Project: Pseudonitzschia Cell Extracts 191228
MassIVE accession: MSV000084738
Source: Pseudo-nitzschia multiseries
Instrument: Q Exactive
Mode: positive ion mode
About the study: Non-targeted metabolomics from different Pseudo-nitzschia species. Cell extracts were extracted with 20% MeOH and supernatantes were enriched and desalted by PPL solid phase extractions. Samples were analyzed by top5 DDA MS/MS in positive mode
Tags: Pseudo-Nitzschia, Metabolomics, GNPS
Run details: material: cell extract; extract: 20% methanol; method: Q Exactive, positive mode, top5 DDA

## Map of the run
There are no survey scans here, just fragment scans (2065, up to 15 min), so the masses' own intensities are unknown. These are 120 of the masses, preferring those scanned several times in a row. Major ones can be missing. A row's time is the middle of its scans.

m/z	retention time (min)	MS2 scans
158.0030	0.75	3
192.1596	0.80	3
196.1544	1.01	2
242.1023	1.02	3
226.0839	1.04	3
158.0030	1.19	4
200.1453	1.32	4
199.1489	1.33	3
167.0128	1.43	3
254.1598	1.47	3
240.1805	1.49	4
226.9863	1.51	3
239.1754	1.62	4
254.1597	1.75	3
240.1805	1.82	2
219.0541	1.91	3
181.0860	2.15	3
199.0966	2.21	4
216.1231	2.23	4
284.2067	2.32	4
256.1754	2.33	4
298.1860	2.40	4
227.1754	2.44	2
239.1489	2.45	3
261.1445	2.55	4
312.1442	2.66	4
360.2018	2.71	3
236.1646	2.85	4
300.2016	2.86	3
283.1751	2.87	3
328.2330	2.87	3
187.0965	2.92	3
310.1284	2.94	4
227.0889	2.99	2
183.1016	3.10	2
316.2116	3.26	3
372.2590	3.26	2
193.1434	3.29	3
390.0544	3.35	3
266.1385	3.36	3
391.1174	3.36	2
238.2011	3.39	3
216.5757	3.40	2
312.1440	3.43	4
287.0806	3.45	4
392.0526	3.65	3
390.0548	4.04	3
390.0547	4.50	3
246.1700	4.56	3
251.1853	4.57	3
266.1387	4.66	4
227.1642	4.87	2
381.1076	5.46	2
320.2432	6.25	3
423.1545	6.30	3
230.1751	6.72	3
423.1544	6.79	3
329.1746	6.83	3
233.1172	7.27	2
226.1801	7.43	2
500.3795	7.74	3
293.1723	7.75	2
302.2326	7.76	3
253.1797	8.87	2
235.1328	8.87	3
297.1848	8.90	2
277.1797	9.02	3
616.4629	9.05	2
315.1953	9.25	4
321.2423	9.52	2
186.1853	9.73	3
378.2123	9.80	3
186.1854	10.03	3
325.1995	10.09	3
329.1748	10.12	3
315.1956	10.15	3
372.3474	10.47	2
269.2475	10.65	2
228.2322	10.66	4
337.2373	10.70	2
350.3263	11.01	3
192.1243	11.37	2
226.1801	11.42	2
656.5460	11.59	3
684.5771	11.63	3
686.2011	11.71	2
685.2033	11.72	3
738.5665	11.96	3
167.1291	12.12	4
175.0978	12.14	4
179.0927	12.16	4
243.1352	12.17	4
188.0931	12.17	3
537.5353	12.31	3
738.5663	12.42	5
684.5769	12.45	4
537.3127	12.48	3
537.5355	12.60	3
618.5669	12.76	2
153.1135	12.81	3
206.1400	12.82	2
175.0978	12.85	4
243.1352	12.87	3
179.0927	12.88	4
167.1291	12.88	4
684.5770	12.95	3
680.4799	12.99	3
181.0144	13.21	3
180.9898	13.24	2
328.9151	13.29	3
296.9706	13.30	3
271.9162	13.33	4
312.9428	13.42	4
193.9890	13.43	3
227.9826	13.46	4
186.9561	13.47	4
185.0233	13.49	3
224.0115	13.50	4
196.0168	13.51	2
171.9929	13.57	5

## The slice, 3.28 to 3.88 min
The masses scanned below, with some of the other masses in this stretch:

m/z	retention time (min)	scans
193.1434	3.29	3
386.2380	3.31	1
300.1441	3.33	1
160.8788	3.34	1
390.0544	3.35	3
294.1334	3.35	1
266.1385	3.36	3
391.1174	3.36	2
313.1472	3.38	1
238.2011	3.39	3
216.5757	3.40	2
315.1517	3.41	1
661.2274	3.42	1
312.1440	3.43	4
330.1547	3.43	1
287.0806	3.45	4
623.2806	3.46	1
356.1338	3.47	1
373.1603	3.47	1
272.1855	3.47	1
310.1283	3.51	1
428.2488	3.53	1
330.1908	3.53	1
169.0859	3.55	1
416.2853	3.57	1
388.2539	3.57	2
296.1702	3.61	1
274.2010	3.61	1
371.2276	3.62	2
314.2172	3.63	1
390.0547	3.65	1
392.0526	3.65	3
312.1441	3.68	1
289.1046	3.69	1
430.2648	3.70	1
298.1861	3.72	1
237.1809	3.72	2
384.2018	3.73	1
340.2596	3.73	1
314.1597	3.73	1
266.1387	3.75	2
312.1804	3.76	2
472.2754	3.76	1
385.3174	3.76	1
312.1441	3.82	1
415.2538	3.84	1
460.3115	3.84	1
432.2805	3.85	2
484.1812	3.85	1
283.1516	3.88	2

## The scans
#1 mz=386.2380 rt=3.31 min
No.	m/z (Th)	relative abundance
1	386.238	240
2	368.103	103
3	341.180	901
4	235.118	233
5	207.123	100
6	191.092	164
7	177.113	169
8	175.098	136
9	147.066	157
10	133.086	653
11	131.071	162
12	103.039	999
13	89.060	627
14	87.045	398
C16H36NO9+; most likely C16H32O9 as [M+NH4]+. No structure assigned.
Possible structures for C16H32O9 [M+NH4]+ (probability): CCOC(=O)COCCOCCOCCOCCOCCOCCO: 0.14 | not listed: 0.86
Assigned peaks: 87.045 = C4H7O2+ | 89.060 = C4H9O2+ | 103.039 = C4H7O3+ | 131.071 = C6H11O3+ | 133.086 = C6H13O3+ | 147.066 = C6H11O4+ | 175.098 = C8H15O4+ | 177.113 = C8H17O4+ | 191.092 = C8H15O5+ | 207.123 = C9H19O5+ (loss of C7H17NO4) | 386.238 = precursor

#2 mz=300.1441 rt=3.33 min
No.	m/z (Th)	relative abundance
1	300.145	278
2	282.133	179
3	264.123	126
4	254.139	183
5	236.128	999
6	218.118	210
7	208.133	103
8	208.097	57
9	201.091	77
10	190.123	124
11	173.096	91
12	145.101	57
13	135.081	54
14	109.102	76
C14H22NO6+; most likely C14H21NO6 as [M+H]+. No structure assigned.
Assigned peaks: 109.102 = C8H13+ (loss of C6H9NO6) | 135.081 = C9H11O+ (loss of C5H11NO5) | 145.101 = C11H13+ (loss of C3H9NO6) | 173.096 = C12H13O+ | 190.123 = C12H16NO+ (loss of C2H6O5) | 201.091 = C13H13O2+ | 208.097 = C11H14NO3+ (loss of C3H8O3) | 208.133 = C12H18NO2+ (loss of C2H4O4) | 218.118 = C13H16NO2+ | 236.128 = C13H18NO3+ (loss of CH2O2 + H2O) | 254.139 = C13H20NO4+ (loss of CH2O2) | 264.123 = C14H18NO4+ (loss of 2 H2O) | 282.133 = C14H20NO5+ (loss of H2O) | 300.145 = precursor

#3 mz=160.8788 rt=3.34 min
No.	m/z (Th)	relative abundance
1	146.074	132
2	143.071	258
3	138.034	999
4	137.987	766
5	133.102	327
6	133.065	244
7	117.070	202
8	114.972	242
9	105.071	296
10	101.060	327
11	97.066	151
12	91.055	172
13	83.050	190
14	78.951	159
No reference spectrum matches. No formula scored well.

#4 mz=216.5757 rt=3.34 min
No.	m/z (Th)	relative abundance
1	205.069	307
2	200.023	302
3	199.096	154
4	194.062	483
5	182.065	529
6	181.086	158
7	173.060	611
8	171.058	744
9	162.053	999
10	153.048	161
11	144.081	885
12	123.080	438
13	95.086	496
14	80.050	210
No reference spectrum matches. No formula scored well.

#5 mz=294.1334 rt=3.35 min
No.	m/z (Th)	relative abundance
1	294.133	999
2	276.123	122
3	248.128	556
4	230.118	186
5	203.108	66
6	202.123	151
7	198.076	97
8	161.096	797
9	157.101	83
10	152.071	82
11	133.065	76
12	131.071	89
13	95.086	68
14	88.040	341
Composition C15H20NO5+; not identified further.
Assigned peaks: 88.040 = C3H6NO2+ | 95.086 = C7H11+ (loss of C8H9NO5) | 131.071 = C6H11O3+ (loss of C9H9NO2) | 133.065 = C9H9O+ (loss of C6H11NO4) | 152.071 = C8H10NO2+ (loss of C7H10O3) | 157.101 = C12H13+ (loss of C3H7NO5) | 161.096 = C11H13O+ (loss of C4H7NO4) | 198.076 = C9H12NO4+ (loss of C6H8O) | 202.123 = C13H16NO+ (loss of C2H4O4) | 203.108 = C13H15O2+ (loss of C2H5NO3) | 230.118 = C14H16NO2+ (loss of CH2O2 + H2O) | 248.128 = C14H18NO3+ (loss of CH2O2) | 276.123 = C15H18NO4+ (loss of H2O) | 294.133 = precursor

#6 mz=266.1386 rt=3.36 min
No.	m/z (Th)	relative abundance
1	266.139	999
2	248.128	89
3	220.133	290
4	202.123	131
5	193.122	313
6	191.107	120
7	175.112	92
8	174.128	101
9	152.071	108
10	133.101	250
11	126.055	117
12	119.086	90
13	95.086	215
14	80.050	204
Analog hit: 3-Pyrrolidineacetic acid, 2-carboxy-4-[(1Z,3E,5R)-5-carboxy-1-methyl-1,3-hexadien-1-yl]-, (2S,3S,4S)- | CC(=CC=CC(C)C(=O)O)C1CNC(C(=O)O)C1CC(=O)O | [M+H]+ | delta -46.0055 | -CH2O2. (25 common, 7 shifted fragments) That gives C14H19NO4 ([M+H]+). Treat the relationship as a lead only.
Assigned peaks: 80.050 = C5H6N+ (loss of C9H14O4) | 95.086 = C7H11+ (loss of C7H9NO4) | 119.086 = C9H11+ (loss of C5H9NO4) | 126.055 = C6H8NO2+ (loss of C8H12O2) | 133.101 = C10H13+ (loss of C4H7NO4) | 152.071 = C8H10NO2+ (loss of C6H10O2) | 174.128 = C12H16N+ (loss of C2H4O4) | 175.112 = C12H15O+ (loss of C2H5NO3) | 191.107 = C12H15O2+ (loss of C2H5NO2) | 193.122 = C12H17O2+ (loss of C2H3NO2) | 202.123 = C13H16NO+ (loss of CH2O2 + H2O) | 220.133 = C13H18NO2+ (loss of CH2O2) | 248.128 = C14H18NO3+ (loss of H2O) | 266.139 = precursor

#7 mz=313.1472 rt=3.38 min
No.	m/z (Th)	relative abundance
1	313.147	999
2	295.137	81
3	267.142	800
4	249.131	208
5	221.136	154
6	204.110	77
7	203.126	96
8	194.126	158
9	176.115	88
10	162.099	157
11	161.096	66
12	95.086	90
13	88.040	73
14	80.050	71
Ion formula probably C15H22NO6+. What was isolated is the M+1 isotope of that ion.

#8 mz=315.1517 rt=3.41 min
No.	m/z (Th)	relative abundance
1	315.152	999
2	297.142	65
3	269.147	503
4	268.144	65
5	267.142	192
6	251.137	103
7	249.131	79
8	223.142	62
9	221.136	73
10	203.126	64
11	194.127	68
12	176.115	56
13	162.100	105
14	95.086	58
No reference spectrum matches. No formula scored well. Losses from the precursor: H2O to 297.142, CH2O2 to 269.147, CH2O2 + H2O to 251.137. Low-mass fragments fit 95.086 C7H11+.

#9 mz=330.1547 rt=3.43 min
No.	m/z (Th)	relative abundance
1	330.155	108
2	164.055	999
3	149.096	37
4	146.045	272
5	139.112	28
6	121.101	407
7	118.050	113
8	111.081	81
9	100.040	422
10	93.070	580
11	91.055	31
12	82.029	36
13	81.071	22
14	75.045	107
Level 3: related to the [M+H]+ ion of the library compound, CC(=CCNC(CCC(=O)O)C(=O)O)CCC=C(C)C(=O)O, with +O (+15.9949 Da). (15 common, 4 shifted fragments) That gives C15H23NO7 ([M+H]+). Most simply an extra oxygen (hydroxylated or oxidized form), position undetermined.
Assigned peaks: 75.045 = C3H7O2+ | 81.071 = C6H9+ | 91.055 = C7H7+ | 93.070 = C7H9+ | 100.040 = C4H6NO2+ | 111.081 = C7H11O+ | 118.050 = C4H8NO3+ | 121.101 = C9H13+ | 139.112 = C9H15O+ (loss of C6H9NO6) | 146.045 = C5H8NO4+ (loss of C10H16O3) | 149.096 = C10H13O+ (loss of C5H11NO6) | 164.055 = C5H10NO5+ (loss of C10H14O2) | 330.155 = precursor

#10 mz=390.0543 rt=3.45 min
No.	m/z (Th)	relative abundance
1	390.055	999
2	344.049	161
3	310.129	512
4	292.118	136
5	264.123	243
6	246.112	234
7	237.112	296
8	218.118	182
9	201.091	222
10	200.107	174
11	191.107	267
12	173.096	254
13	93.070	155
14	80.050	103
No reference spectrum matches. No formula scored well. Losses from the precursor: CH2O2 to 344.049. Low-mass fragments fit 173.096 C12H13O+, 93.070 C7H9+, 80.050 C5H6N+.

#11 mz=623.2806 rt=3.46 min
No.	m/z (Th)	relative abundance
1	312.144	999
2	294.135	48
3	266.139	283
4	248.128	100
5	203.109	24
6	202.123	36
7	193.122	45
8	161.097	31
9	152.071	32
Ion formula probably C30H43N2O12+. This ion alone may not settle the call.
Assigned peaks: 193.122 = C12H17O2+ | 266.139 = C14H20NO4+ | 294.135 = C15H20NO5+ | 312.144 = C15H22NO6+

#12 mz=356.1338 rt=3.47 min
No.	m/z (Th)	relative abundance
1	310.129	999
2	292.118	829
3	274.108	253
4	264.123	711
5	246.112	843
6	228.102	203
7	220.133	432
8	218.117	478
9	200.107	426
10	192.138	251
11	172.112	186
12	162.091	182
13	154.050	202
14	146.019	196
C16H22NO8+; most likely C16H21NO8 as [M+H]+. No structure assigned.
Assigned peaks: 154.050 = C7H8NO3+ | 162.091 = C10H12NO+ (loss of C6H10O7) | 172.112 = C12H14N+ (loss of C4H8O8) | 192.138 = C12H18NO+ (loss of C4H4O7) | 200.107 = C13H14NO+ (loss of C3H8O7) | 218.117 = C13H16NO2+ (loss of C3H6O6) | 220.133 = C13H18NO2+ (loss of C3H4O6) | 228.102 = C14H14NO2+ | 246.112 = C14H16NO3+ (loss of C2H6O5) | 264.123 = C14H18NO4+ (loss of C2H4O4) | 274.108 = C15H16NO4+ | 292.118 = C15H18NO5+ (loss of CH2O2 + H2O) | 310.129 = C15H20NO6+ (loss of CH2O2)

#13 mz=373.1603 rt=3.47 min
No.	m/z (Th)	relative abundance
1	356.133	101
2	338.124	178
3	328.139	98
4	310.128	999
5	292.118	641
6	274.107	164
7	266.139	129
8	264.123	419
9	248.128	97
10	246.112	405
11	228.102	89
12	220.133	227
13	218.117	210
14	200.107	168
Elutes with scan 12, and the two masses fit one molecule, C16H21NO8, as [M+H]+ there and [M+NH4]+ here. The ion is then C16H25N2O8+.
Assigned peaks: 200.107 = C13H14NO+ | 218.117 = C13H16NO2+ (loss of C3H9NO6) | 220.133 = C13H18NO2+ (loss of C3H7NO6) | 228.102 = C14H14NO2+ | 246.112 = C14H16NO3+ | 264.123 = C14H18NO4+ (loss of C2H7NO4) | 266.139 = C14H20NO4+ (loss of C2H5NO4) | 274.107 = C15H16NO4+ | 292.118 = C15H18NO5+ | 310.128 = C15H20NO6+ (loss of CH5NO2) | 328.139 = C15H22NO7+ (loss of CH3NO) | 338.124 = C16H20NO7+ (loss of H2O + NH3)

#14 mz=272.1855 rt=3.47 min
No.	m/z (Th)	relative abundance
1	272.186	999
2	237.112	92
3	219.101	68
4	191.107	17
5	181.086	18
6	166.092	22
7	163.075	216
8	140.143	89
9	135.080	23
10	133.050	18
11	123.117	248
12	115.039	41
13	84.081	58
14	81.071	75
Ion formula probably C14H26NO4+. This spectrum alone may not be enough to confirm it.
Possible structures for C14H25NO4 [M+H]+ (probability): CC1(C)CC(OC(=O)CCCC(=O)O)CC(C)(C)N1: 0.18 | COC(=O)CCC(=O)OC1CC(C)(C)NC(C)(C)C1: 0.12 | CC(CC(=O)OC1CC(C)(C)NC(C)(C)C1)C(=O)O: 0.03 | not listed: 0.67
Assigned peaks: 81.071 = C6H9+ (loss of C8H17NO4) | 84.081 = C5H10N+ (loss of C9H16O4) | 115.039 = C5H7O3+ (loss of C9H19NO) | 123.117 = C9H15+ (loss of C5H11NO4) | 133.050 = C5H9O4+ (loss of C9H17N) | 135.080 = C9H11O+ | 140.143 = C9H18N+ (loss of C5H8O4) | 191.107 = C12H15O2+ | 272.186 = precursor

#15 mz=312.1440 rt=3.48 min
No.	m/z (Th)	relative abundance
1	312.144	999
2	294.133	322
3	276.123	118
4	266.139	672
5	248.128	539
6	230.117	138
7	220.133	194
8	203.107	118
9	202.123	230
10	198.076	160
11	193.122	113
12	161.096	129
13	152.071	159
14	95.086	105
Composition C15H22NO6+; not identified further.
Assigned peaks: 95.086 = C7H11+ | 152.071 = C8H10NO2+ (loss of C7H12O4) | 161.096 = C11H13O+ (loss of C4H9NO5) | 193.122 = C12H17O2+ (loss of C3H5NO4) | 198.076 = C9H12NO4+ (loss of C6H10O2) | 202.123 = C13H16NO+ (loss of C2H6O5) | 203.107 = C13H15O2+ (loss of C2H7NO4) | 220.133 = C13H18NO2+ (loss of C2H4O4) | 230.117 = C14H16NO2+ | 248.128 = C14H18NO3+ (loss of CH2O2 + H2O) | 266.139 = C14H20NO4+ (loss of CH2O2) | 276.123 = C15H18NO4+ (loss of 2 H2O) | 312.144 = precursor

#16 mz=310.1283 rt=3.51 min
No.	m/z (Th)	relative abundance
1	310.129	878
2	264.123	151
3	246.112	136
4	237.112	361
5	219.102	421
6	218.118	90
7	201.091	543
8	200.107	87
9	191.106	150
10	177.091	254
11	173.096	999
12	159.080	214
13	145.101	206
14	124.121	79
Composition C15H20NO6+; not identified further.
Assigned peaks: 145.101 = C11H13+ (loss of C4H7NO6) | 159.080 = C11H11O+ (loss of C4H9NO5) | 173.096 = C12H13O+ (loss of C3H7NO5) | 177.091 = C11H13O2+ (loss of C4H7NO4) | 191.106 = C12H15O2+ (loss of C3H5NO4) | 200.107 = C13H14NO+ (loss of C2H6O5) | 201.091 = C13H13O2+ (loss of C2H7NO4) | 218.118 = C13H16NO2+ (loss of C2H4O4) | 219.102 = C13H15O3+ (loss of C2H5NO3) | 246.112 = C14H16NO3+ (loss of CH2O2 + H2O) | 310.129 = precursor

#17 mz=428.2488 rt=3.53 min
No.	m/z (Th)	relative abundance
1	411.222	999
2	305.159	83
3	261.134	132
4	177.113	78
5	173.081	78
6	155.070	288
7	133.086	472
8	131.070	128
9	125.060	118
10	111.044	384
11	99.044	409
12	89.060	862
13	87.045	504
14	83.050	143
C18H38NO10+; most likely C18H34O10 as [M+NH4]+. No structure assigned.
Assigned peaks: 83.050 = C5H7O+ | 87.045 = C4H7O2+ | 89.060 = C4H9O2+ | 99.044 = C5H7O2+ | 111.044 = C6H7O2+ | 125.060 = C7H9O2+ | 131.070 = C6H11O3+ | 133.086 = C6H13O3+ | 155.070 = C8H11O3+ | 173.081 = C8H13O4+ | 177.113 = C8H17O4+

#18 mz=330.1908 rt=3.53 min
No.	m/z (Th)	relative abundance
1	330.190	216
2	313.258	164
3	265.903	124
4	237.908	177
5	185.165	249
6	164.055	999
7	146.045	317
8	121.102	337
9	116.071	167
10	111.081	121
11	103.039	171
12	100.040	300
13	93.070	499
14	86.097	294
Ion formula probably C16H28NO6+.
Assigned peaks: 86.097 = C5H12N+ | 93.070 = C7H9+ | 100.040 = C4H6NO2+ | 103.039 = C4H7O3+ | 111.081 = C7H11O+ | 116.071 = C5H10NO2+ | 121.102 = C9H13+ | 146.045 = C5H8NO4+ (loss of C11H20O2) | 164.055 = C5H10NO5+ (loss of C11H18O) | 330.190 = precursor

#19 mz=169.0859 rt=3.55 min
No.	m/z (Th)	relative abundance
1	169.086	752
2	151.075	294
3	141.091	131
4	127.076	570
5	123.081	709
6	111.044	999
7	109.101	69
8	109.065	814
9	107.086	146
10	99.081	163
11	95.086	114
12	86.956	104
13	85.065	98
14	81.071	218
Composition C9H13O3+; not identified further.
Possible structures for C9H12O3 [M+H]+ (probability): 3-methyl-2-(3-oxobutyl)-2H-furan-5-one, CC(=O)CCC1OC(=O)C=C1C: 0.11 | Epoxyoxophorone, CC1(C)CC(=O)C2OC2(C)C1=O: 0.04 | 2-(3-oxobutyl)cyclopentane-1,3-dione, CC(=O)CCC1C(=O)CCC1=O: 0.03 | CC(=O)CCC1=C(C)COC1=O (in silico): 0.03 | not listed: 0.79
Assigned peaks: 81.071 = C6H9+ (loss of C3H4O3) | 85.065 = C5H9O+ (loss of C4H4O2) | 95.086 = C7H11+ (loss of C2H2O3) | 99.081 = C6H11O+ (loss of C3H2O2) | 107.086 = C8H11+ (loss of CH2O3) | 109.065 = C7H9O+ (loss of C2H4O2) | 111.044 = C6H7O2+ (loss of C3H6O) | 123.081 = C8H11O+ (loss of CH2O2) | 127.076 = C7H11O2+ (loss of C2H2O) | 141.091 = C8H13O2+ (loss of CO) | 151.075 = C9H11O2+ (loss of H2O) | 169.086 = precursor

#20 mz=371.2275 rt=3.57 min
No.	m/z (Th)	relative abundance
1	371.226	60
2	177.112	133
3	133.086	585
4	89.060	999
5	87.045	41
Composition C16H35O9+; not identified further.
Assigned peaks: 87.045 = C4H7O2+ | 89.060 = C4H9O2+ | 133.086 = C6H13O3+ | 177.112 = C8H17O4+ (loss of C8H18O5) | 371.226 = precursor

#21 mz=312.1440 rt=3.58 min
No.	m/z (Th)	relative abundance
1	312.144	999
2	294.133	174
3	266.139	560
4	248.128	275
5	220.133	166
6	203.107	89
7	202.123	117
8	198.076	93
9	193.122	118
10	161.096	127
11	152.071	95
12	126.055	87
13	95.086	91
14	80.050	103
Level 2: 3-Pyrrolidineacetic acid, 2-carboxy-4-[(1Z,3E,5R)-5-carboxy-1-methyl-1,3-hexadien-1-yl]-, (2S,3S,4S)- | C15H21NO6 | [M+H]+ | CC(=CC=CC(C)C(=O)O)C1CNC(C(=O)O)C1CC(=O)O.
Assigned peaks: 80.050 = C5H6N+ | 95.086 = C7H11+ | 126.055 = C6H8NO2+ (loss of C9H14O4) | 152.071 = C8H10NO2+ (loss of C7H12O4) | 161.096 = C11H13O+ (loss of C4H9NO5) | 193.122 = C12H17O2+ (loss of C3H5NO4) | 198.076 = C9H12NO4+ (loss of C6H10O2) | 202.123 = C13H16NO+ (loss of C2H6O5) | 203.107 = C13H15O2+ (loss of C2H7NO4) | 220.133 = C13H18NO2+ (loss of C2H4O4) | 248.128 = C14H18NO3+ (loss of CH2O2 + H2O) | 266.139 = C14H20NO4+ (loss of CH2O2) | 312.144 = precursor

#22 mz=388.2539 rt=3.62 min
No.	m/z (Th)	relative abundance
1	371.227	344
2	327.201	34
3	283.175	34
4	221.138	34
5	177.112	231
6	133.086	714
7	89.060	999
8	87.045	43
Octaethylene glycol, OCCOCCOCCOCCOCCOCCOCCOCCO; C16H34O9, [M+NH4]+. No standard was run. Class: Organooxygen compounds.
Possible structures for C16H34O9 [M+NH4]+ (probability): Octaethylene glycol, OCCOCCOCCOCCOCCOCCOCCOCCO: 0.92 | not listed: 0.08
Assigned peaks: 87.045 = C4H7O2+ | 89.060 = C4H9O2+ from *CCOCCO | 133.086 = C6H13O3+ from *CCOCCOCCO | 177.112 = C8H17O4+ from *CCOCCOCCOCCO

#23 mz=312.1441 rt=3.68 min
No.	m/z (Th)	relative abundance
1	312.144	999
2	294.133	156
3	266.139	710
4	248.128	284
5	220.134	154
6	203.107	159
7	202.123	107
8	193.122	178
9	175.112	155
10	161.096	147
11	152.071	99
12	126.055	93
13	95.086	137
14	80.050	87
3-Pyrrolidineacetic acid, 2-carboxy-4-[(1Z,3E,5R)-5-carboxy-1-methyl-1,3-hexadien-1-yl]-, (2S,3S,4S)-, C15H21NO6, [M+H]+, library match (level 2). SMILES CC(=CC=CC(C)C(=O)O)C1CNC(C(=O)O)C1CC(=O)O.
Assigned peaks: 80.050 = C5H6N+ | 95.086 = C7H11+ | 126.055 = C6H8NO2+ (loss of C9H14O4) | 152.071 = C8H10NO2+ (loss of C7H12O4) | 161.096 = C11H13O+ (loss of C4H9NO5) | 175.112 = C12H15O+ (loss of C3H7NO5) | 193.122 = C12H17O2+ (loss of C3H5NO4) | 202.123 = C13H16NO+ (loss of C2H6O5) | 203.107 = C13H15O2+ (loss of C2H7NO4) | 220.134 = C13H18NO2+ (loss of C2H4O4) | 248.128 = C14H18NO3+ (loss of CH2O2 + H2O) | 266.139 = C14H20NO4+ (loss of CH2O2) | 312.144 = precursor

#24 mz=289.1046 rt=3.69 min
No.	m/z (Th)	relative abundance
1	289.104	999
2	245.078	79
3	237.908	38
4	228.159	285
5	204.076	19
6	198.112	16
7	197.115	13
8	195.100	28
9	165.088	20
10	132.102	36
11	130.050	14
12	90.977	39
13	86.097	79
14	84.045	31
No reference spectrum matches. No formula scored well. Low-mass fragments fit 132.102 C6H14NO2+, 86.097 C5H12N+, 84.045 C4H6NO+. Often a marker: 86.097 (leucine or isoleucine immonium); isomers are possible.

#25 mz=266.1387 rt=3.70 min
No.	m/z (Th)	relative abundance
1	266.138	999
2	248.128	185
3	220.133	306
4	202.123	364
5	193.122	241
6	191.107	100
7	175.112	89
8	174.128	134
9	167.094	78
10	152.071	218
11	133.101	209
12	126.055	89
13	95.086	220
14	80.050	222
Composition C14H20NO4+; not identified further.
Assigned peaks: 80.050 = C5H6N+ (loss of C9H14O4) | 95.086 = C7H11+ (loss of C7H9NO4) | 126.055 = C6H8NO2+ (loss of C8H12O2) | 133.101 = C10H13+ (loss of C4H7NO4) | 152.071 = C8H10NO2+ (loss of C6H10O2) | 167.094 = C9H13NO2+• | 174.128 = C12H16N+ (loss of C2H4O4) | 175.112 = C12H15O+ (loss of C2H5NO3) | 191.107 = C12H15O2+ (loss of C2H5NO2) | 193.122 = C12H17O2+ (loss of C2H3NO2) | 202.123 = C13H16NO+ (loss of CH2O2 + H2O) | 220.133 = C13H18NO2+ (loss of CH2O2) | 248.128 = C14H18NO3+ (loss of H2O) | 266.138 = precursor

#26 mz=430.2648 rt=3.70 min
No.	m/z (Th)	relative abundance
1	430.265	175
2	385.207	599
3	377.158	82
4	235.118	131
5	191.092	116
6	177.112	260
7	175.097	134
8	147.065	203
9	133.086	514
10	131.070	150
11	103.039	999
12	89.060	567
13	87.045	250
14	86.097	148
C18H40NO10+; most likely C18H36O10 as [M+NH4]+. No structure assigned.
Possible structures for C18H36O10 [M+NH4]+ (probability): CCOC(=O)COCCOCCOCCOCCOCCOCCOCCO: 0.35 | COC(=O)CCOCCOCCOCCOCCOCCOCCOCCO: 0.13 | not listed: 0.52
Assigned peaks: 87.045 = C4H7O2+ | 89.060 = C4H9O2+ | 103.039 = C4H7O3+ | 131.070 = C6H11O3+ | 133.086 = C6H13O3+ | 147.065 = C6H11O4+ | 175.097 = C8H15O4+ | 177.112 = C8H17O4+ | 191.092 = C8H15O5+ | 235.118 = C10H19O6+ | 430.265 = precursor

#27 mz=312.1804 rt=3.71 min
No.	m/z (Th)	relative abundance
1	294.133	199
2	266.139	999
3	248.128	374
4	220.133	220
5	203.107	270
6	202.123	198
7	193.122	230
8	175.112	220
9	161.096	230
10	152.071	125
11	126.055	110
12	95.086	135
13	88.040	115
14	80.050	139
Composition C16H26NO5+; not identified further.
Assigned peaks: 80.050 = C5H6N+ | 88.040 = C3H6NO2+ | 95.086 = C7H11+ | 126.055 = C6H8NO2+ (loss of C10H18O3) | 152.071 = C8H10NO2+ (loss of C8H16O3) | 161.096 = C11H13O+ (loss of C5H13NO4) | 175.112 = C12H15O+ (loss of C4H11NO4) | 193.122 = C12H17O2+ (loss of C4H9NO3) | 202.123 = C13H16NO+ | 203.107 = C13H15O2+ | 220.133 = C13H18NO2+ (loss of C3H8O3) | 248.128 = C14H18NO3+ | 266.139 = C14H20NO4+ (loss of C2H6O)

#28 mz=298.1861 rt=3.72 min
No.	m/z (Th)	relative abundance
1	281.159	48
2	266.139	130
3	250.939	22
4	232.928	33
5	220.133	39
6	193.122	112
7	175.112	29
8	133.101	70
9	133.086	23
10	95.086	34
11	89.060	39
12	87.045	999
C12H28NO7+; most likely C12H24O7 as [M+NH4]+. No structure assigned.
Assigned peaks: 87.045 = C4H7O2+ | 133.101 = C10H13+

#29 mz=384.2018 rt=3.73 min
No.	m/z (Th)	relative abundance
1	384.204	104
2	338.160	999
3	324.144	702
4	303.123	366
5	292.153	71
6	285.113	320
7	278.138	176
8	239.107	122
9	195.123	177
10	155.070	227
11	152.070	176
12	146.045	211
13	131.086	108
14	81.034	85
C19H30NO7+; most likely C19H29NO7 as [M+H]+. No structure assigned.
Assigned peaks: 81.034 = C5H5O+ | 131.086 = C10H11+ | 146.045 = C5H8NO4+ | 152.070 = C8H10NO2+ | 155.070 = C8H11O3+ | 195.123 = C8H19O5+ (loss of C11H11NO2) | 239.107 = C16H15O2+ | 285.113 = C17H17O4+ | 303.123 = C17H19O5+ | 324.144 = C16H22NO6+ (loss of C3H8O) | 338.160 = C17H24NO6+ (loss of C2H6O) | 384.204 = precursor

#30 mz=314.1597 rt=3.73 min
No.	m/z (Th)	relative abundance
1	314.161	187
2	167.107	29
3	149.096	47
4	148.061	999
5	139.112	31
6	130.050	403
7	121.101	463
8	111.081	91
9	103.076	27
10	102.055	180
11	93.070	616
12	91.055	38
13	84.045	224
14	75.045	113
C15H23NO6, [M+H]+, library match (level 2). SMILES CC(=CCNC(CCC(=O)O)C(=O)O)CCC=C(C)C(=O)O.
Assigned peaks: 75.045 = C3H7O2+ | 84.045 = C4H6NO+ | 91.055 = C7H7+ | 93.070 = C7H9+ | 102.055 = C4H8NO2+ | 111.081 = C7H11O+ | 121.101 = C9H13+ (loss of C6H11NO6) | 130.050 = C5H8NO3+ (loss of C10H16O3) | 139.112 = C9H15O+ (loss of C6H9NO5) | 148.061 = C5H10NO4+ from *NC(CCC(=O)O)C(=O)O | 149.096 = C10H13O+ (loss of C5H11NO5) | 167.107 = C10H15O2+ from *CC=C(C)CCC=C(C)C(=O)O | 314.161 = precursor

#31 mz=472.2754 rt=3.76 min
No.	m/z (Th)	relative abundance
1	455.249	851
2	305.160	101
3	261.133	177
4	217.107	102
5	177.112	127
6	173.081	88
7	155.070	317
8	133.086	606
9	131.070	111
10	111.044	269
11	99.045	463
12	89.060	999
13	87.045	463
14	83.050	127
C20H42NO11+; most likely C20H38O11 as [M+NH4]+. No structure assigned.
Possible structures for C20H38O11 [M+NH4]+ (probability): OCCOCCOCCOCCOC1COC2C(OCCOCCOCCO)COC12 (in silico): 0.12 | OCCOCCOCCOCCOC=COC=COCCOCCOCCOCCO (in silico): 0.03 | not listed: 0.85
Assigned peaks: 83.050 = C5H7O+ | 87.045 = C4H7O2+ | 89.060 = C4H9O2+ | 99.045 = C5H7O2+ | 111.044 = C6H7O2+ | 131.070 = C6H11O3+ | 133.086 = C6H13O3+ | 155.070 = C8H11O3+ | 173.081 = C8H13O4+ | 177.112 = C8H17O4+ | 217.107 = C10H17O5+ | 455.249 = C20H39O11+ (loss of NH3)

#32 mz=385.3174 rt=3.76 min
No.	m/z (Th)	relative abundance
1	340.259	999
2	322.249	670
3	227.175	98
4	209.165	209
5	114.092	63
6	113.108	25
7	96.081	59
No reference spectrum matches. No formula scored well. Losses from the precursor: C2H7N to 340.259. Low-mass fragments fit 114.092 C6H12NO+, 96.081 C6H10N+.

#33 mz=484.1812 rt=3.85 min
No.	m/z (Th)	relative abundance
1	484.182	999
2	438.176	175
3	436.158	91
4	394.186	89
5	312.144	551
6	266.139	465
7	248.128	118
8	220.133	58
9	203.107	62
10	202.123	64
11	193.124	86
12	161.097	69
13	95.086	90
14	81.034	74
Ion formula probably C22H30NO11+.
Assigned peaks: 81.034 = C5H5O+ | 95.086 = C7H11+ | 161.097 = C11H13O+ | 193.124 = C12H17O2+ | 202.123 = C13H16NO+ | 203.107 = C13H15O2+ | 220.133 = C13H18NO2+ | 248.128 = C14H18NO3+ | 266.139 = C14H20NO4+ | 312.144 = C15H22NO6+ (loss of C7H8O5) | 394.186 = C20H28NO7+ (loss of C2H2O4) | 484.182 = precursor

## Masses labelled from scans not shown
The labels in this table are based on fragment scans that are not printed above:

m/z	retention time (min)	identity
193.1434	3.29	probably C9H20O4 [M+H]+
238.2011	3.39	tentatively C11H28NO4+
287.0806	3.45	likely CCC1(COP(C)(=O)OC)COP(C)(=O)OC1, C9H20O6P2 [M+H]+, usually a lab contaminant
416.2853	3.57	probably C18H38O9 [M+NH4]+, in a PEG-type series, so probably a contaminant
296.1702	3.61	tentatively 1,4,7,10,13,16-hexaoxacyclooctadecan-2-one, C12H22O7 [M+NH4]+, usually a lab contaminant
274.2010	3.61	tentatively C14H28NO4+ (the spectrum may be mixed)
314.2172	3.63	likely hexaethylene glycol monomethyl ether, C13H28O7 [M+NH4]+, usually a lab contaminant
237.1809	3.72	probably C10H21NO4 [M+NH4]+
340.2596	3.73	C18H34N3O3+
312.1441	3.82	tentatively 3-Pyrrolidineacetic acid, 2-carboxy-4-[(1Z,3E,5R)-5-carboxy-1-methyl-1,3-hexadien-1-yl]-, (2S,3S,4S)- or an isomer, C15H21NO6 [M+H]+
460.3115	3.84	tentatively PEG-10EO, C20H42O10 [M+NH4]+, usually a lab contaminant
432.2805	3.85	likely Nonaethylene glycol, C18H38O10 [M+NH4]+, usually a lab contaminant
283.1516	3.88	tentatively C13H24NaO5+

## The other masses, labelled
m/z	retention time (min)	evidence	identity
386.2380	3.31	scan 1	probably C16H32O9 [M+NH4]+
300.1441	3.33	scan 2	probably C14H21NO6 [M+H]+
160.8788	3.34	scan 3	unassigned
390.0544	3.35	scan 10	unassigned
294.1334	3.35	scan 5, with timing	probably [M+H-H2O]+ of the molecule that gives 312.1440 (C15H21NO6)
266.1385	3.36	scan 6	probably C14H19NO4 [M+H]+
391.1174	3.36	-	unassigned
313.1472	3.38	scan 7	perhaps an isotope peak of C15H22NO6+
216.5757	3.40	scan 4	unassigned
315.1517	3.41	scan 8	unassigned
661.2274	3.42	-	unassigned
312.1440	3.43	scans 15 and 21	putatively 3-Pyrrolidineacetic acid, 2-carboxy-4-[(1Z,3E,5R)-5-carboxy-1-methyl-1,3-hexadien-1-yl]-, (2S,3S,4S)-, C15H21NO6 [M+H]+
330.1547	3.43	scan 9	probably C15H23NO7 [M+H]+
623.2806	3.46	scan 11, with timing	probably [2M+H]+ of the molecule that gives 312.1440 (C15H21NO6)
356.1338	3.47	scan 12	probably C16H21NO8 [M+H]+
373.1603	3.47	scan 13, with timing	probably [M+NH4]+ of the molecule that gives 356.1338 (C16H21NO8)
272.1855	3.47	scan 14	tentatively C14H26NO4+
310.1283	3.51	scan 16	C15H20NO6+
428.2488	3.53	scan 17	probably C18H34O10 [M+NH4]+
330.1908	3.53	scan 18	tentatively C16H28NO6+
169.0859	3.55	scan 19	C9H13O3+
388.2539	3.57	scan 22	Octaethylene glycol, C16H34O9 [M+NH4]+, usually a lab contaminant
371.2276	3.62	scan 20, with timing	probably [M+H]+ of the molecule that gives 388.2539 (Octaethylene glycol), usually a lab contaminant
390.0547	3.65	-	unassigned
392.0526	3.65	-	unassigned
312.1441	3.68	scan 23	putatively 3-Pyrrolidineacetic acid, 2-carboxy-4-[(1Z,3E,5R)-5-carboxy-1-methyl-1,3-hexadien-1-yl]-, (2S,3S,4S)-, C15H21NO6 [M+H]+
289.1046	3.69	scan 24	unassigned
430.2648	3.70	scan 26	probably C18H36O10 [M+NH4]+
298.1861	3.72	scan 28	probably C12H24O7 [M+NH4]+
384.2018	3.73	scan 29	probably C19H29NO7 [M+H]+
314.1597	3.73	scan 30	putatively CC(=CCNC(CCC(=O)O)C(=O)O)CCC=C(C)C(=O)O, C15H23NO6 [M+H]+
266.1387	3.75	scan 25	C14H20NO4+
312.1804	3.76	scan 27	C16H26NO5+
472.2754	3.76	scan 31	probably C20H38O11 [M+NH4]+
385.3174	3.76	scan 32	unassigned
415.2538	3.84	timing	probably [M+H]+ of the molecule that gives 432.2805 (likely Nonaethylene glycol), usually a lab contaminant
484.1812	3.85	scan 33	tentatively C22H30NO11+

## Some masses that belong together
- At 3.43 min, 3 masses probably come from one molecule, putatively 3-Pyrrolidineacetic acid, 2-carboxy-4-[(1Z,3E,5R)-5-carboxy-1-methyl-1,3-hexadien-1-yl]-, (2S,3S,4S)- (C15H21NO6): 312.1440 [M+H]+, 294.1334 [M+H-H2O]+ and 623.2806 [2M+H]+.
- At 3.47 min, 2 masses probably come from one molecule, C16H21NO8: 356.1338 [M+H]+ and 373.1603 [M+NH4]+.
- At 3.57 min, 2 masses probably come from one molecule, Octaethylene glycol (C16H34O9), usually a lab contaminant: 388.2539 [M+NH4]+ and 371.2276 [M+H]+.
- At 3.85 min, 2 masses probably come from one molecule, likely Nonaethylene glycol (C18H38O10), usually a lab contaminant: 432.2805 [M+NH4]+ and 415.2538 [M+H]+.